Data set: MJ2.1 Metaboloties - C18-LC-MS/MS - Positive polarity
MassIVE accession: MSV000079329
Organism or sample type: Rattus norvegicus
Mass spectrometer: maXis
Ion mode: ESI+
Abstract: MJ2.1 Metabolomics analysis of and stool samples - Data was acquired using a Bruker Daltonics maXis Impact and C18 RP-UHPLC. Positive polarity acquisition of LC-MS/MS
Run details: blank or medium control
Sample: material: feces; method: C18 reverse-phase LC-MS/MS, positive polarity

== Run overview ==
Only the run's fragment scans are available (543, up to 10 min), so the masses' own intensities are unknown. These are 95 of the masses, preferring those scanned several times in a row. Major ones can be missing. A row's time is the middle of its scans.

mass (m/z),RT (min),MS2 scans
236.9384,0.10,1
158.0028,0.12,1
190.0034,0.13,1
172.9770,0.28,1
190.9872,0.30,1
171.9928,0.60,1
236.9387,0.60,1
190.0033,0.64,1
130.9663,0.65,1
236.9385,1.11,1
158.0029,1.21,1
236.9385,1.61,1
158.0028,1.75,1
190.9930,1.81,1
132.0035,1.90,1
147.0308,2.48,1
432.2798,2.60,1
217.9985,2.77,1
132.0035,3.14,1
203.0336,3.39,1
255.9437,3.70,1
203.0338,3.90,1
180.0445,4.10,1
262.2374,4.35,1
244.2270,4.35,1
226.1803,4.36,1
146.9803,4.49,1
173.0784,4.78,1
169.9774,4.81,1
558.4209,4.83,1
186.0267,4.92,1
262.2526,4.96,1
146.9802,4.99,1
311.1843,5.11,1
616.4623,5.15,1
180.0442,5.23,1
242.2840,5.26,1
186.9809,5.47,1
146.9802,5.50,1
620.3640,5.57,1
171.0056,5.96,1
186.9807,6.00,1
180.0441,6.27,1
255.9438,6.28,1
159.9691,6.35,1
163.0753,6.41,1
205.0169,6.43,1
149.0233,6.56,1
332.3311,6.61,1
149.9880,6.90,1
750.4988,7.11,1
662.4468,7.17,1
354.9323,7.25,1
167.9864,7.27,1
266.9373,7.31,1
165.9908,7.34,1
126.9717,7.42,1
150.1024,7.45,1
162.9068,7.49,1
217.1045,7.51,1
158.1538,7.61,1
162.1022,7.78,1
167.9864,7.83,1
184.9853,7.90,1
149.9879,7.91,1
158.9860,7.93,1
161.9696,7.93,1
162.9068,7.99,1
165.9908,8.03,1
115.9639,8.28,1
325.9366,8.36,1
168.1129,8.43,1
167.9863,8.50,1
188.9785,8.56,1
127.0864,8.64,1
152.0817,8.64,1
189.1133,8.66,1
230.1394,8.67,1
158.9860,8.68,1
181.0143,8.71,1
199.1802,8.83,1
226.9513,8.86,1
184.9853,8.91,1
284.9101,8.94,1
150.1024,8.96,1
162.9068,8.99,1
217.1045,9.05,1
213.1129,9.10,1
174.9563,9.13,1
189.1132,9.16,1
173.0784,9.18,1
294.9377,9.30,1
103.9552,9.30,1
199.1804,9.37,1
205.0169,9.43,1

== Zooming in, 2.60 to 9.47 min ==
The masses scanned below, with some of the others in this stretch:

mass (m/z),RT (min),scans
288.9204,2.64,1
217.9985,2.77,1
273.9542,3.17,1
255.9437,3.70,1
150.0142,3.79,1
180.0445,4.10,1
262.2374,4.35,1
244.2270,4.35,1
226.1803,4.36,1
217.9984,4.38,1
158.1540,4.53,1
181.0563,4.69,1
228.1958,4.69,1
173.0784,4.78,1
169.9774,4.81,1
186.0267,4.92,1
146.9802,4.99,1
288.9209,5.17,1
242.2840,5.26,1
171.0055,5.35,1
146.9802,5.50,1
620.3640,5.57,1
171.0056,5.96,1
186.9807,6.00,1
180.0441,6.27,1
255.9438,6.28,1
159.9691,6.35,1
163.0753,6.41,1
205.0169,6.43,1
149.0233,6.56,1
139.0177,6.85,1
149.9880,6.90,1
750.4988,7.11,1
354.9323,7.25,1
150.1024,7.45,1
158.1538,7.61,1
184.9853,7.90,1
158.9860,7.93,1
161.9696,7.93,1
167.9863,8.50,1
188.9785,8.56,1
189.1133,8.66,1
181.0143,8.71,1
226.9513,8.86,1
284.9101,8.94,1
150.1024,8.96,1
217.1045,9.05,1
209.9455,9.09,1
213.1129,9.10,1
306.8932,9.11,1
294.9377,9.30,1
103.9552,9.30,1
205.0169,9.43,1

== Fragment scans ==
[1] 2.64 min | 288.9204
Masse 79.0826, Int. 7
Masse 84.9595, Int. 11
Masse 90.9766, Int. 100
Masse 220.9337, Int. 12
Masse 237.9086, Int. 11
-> Reads as inorganic or metal-containing ion.

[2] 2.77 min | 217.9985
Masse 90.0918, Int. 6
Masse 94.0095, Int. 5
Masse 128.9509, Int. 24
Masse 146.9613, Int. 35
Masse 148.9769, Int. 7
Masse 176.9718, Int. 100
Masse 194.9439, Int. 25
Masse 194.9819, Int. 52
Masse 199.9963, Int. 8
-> Reads as inorganic or metal-containing ion.

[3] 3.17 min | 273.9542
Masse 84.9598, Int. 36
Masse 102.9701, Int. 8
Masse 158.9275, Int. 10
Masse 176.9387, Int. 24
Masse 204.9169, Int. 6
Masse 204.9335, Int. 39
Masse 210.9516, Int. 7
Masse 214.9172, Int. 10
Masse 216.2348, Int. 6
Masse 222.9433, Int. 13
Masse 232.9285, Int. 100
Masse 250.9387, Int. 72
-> Reads as inorganic or metal-containing ion.

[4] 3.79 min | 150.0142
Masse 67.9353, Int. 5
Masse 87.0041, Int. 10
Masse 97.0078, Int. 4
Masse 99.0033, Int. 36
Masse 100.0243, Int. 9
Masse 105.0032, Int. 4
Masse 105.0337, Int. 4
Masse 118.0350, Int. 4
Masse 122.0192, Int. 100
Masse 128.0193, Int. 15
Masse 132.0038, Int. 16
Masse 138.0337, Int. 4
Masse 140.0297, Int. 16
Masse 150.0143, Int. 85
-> Neutral losses: H2O to 132.0038, CO to 122.0192.

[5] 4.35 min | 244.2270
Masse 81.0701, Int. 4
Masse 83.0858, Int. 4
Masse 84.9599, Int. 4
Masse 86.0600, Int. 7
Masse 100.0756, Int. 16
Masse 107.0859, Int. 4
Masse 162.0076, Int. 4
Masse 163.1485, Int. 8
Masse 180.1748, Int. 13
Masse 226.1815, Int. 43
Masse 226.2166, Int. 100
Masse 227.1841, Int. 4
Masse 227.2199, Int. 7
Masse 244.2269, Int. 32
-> Likely formula C14H29NO2 ([M+H]+, ion C14H30NO2+).
Annotated peaks: 244.2269 precursor | 226.2166 C14H28NO+ | 180.1748 C12H22N+ | 163.1485 C12H19+ | 100.0756 C5H10NO+ | 86.0600 C4H8NO+ | 83.0858 C6H11+

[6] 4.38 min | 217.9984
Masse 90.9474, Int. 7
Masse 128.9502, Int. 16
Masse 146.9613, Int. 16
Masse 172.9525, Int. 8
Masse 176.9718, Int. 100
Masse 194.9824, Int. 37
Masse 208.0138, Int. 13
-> Reads as inorganic or metal-containing ion.

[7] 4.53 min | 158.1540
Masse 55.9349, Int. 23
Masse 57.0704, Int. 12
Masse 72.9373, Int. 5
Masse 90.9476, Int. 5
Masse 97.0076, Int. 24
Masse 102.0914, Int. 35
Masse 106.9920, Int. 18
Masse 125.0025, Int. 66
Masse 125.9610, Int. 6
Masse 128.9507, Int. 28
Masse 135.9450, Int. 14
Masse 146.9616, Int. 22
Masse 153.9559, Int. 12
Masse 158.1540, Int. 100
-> Likely formula C9H19NO ([M+H]+, ion C9H20NO+). Much of the strong signal is not assigned to this ion.

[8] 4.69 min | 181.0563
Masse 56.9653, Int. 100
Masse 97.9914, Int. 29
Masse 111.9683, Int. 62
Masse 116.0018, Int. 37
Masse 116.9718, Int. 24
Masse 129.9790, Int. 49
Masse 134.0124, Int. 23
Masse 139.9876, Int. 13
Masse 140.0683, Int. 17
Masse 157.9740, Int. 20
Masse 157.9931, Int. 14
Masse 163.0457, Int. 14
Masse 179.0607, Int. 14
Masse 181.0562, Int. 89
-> Neutral losses: H2O to 163.0457.

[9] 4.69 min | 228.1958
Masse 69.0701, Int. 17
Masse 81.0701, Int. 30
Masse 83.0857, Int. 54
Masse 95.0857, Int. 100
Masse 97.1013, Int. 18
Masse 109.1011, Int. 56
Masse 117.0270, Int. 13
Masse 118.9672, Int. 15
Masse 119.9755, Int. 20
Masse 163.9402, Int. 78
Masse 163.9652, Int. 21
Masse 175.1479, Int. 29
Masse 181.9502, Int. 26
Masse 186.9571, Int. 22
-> The ion is C13H26NO2+. This scan alone may not settle the call.
Annotated peaks: 175.1479 C13H19+ | 109.1011 C8H13+ | 97.1013 C7H13+ | 95.0857 C7H11+ | 83.0857 C6H11+ | 81.0701 C6H9+ | 69.0701 C5H9+

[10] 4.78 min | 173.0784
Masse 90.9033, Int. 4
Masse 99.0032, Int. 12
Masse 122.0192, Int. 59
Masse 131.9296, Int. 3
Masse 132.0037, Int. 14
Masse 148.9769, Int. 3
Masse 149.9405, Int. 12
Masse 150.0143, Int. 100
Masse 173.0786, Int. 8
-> Tentative composition C6H14NaO4+. This spectrum alone may not be enough to confirm it. Much of the strong signal is not assigned to this ion.

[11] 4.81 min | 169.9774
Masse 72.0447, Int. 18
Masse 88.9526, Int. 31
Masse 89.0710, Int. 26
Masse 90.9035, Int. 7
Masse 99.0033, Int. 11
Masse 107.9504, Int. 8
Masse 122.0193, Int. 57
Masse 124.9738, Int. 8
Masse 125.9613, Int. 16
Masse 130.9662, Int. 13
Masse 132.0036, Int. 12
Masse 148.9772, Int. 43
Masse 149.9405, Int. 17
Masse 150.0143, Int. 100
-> Reads as inorganic or metal-containing ion.

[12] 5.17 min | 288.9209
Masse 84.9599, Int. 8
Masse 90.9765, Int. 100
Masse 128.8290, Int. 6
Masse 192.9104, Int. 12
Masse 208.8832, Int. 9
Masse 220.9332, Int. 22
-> Reads as inorganic or metal-containing ion.

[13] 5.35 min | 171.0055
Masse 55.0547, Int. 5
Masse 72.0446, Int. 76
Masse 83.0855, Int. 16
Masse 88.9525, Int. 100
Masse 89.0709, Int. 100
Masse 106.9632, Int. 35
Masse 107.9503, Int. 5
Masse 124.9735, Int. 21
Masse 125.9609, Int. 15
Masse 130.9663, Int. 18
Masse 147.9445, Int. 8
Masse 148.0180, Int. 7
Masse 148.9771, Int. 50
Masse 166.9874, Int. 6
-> Not annotated.

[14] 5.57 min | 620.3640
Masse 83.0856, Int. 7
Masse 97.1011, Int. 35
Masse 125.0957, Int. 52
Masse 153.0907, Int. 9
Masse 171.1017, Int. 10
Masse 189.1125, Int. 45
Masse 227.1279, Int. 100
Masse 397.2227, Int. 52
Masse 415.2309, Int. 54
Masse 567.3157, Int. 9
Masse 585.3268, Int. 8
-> Tentative composition C30H54NO12+.
Annotated peaks: 585.3268 C30H49O11+ | 567.3157 C30H47O10+ | 415.2309 C21H35O8+ | 397.2227 C21H33O7+ | 227.1279 C12H19O4+ | 189.1125 C9H17O4+ | 171.1017 C9H15O3+ | 153.0907 C9H13O2+ | 125.0957 C8H13O+ | 97.1011 C7H13+ | 83.0856 C6H11+

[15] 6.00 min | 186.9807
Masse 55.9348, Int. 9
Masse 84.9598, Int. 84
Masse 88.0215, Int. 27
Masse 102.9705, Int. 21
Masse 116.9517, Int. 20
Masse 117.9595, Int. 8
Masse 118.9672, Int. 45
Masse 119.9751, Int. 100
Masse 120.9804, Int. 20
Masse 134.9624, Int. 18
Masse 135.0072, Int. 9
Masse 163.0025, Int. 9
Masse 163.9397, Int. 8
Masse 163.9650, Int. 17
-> Reads as inorganic or metal-containing ion. This scan alone may not settle the call.

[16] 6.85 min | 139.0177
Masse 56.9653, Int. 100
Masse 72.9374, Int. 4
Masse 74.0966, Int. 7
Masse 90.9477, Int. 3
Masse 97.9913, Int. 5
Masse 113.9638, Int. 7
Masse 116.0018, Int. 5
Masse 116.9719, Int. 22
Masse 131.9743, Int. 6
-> Reads as inorganic or metal-containing ion.

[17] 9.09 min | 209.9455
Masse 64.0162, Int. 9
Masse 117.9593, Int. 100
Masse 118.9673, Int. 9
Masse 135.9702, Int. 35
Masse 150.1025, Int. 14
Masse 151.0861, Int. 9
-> Reads as inorganic or metal-containing ion. This scan alone may not settle the call.

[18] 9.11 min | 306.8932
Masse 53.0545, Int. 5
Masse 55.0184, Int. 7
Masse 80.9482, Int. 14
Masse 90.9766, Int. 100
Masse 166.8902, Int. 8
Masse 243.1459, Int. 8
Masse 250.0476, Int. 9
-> Reads as inorganic or metal-containing ion.

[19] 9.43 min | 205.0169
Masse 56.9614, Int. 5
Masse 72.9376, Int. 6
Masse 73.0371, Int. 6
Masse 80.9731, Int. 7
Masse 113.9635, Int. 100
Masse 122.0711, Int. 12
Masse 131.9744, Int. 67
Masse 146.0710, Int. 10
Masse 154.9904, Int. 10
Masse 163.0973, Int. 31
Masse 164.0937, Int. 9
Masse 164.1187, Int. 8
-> Reads as inorganic or metal-containing ion.

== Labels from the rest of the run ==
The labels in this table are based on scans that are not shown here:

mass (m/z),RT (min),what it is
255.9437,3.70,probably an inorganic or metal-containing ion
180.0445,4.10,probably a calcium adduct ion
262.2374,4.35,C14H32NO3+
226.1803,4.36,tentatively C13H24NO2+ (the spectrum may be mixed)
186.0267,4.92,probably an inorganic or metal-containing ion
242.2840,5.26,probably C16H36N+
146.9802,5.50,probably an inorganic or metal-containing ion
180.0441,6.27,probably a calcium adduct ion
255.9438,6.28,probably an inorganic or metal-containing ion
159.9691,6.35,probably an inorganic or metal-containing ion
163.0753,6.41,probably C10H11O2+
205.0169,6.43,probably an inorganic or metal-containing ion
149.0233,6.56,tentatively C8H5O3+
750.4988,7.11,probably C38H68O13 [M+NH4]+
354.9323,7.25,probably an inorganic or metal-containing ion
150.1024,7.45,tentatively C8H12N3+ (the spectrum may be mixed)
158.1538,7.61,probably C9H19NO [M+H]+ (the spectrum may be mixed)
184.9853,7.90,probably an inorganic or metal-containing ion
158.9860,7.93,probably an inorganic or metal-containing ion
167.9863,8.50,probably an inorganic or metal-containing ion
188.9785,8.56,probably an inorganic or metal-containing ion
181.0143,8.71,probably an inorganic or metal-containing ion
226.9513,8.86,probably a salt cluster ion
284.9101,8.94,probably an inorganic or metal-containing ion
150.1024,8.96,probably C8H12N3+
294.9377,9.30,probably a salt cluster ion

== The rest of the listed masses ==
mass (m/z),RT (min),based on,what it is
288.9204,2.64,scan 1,probably an inorganic or metal-containing ion
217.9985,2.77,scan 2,probably an inorganic or metal-containing ion
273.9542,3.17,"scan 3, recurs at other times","probably an inorganic or metal-containing ion (perhaps background, or a peak's tail)"
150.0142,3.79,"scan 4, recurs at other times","unlabelled (perhaps background, or a peak's tail)"
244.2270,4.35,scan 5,probably C14H29NO2 [M+H]+
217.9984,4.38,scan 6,probably an inorganic or metal-containing ion
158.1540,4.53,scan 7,probably C9H19NO [M+H]+ (the spectrum may be mixed)
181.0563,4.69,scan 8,unlabelled
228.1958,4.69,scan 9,probably C13H26NO2+
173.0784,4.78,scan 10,tentatively C6H14NaO4+ (the spectrum may be mixed)
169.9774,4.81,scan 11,probably an inorganic or metal-containing ion
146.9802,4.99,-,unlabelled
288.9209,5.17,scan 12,probably an inorganic or metal-containing ion
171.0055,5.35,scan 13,unlabelled
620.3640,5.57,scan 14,tentatively C30H54NO12+
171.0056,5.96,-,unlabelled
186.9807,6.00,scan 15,probably an inorganic or metal-containing ion
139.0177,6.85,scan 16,probably an inorganic or metal-containing ion
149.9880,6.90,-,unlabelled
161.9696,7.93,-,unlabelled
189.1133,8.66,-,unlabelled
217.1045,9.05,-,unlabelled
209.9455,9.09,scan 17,probably an inorganic or metal-containing ion
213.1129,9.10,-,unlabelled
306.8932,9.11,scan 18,probably an inorganic or metal-containing ion
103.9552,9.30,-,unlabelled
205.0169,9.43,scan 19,probably an inorganic or metal-containing ion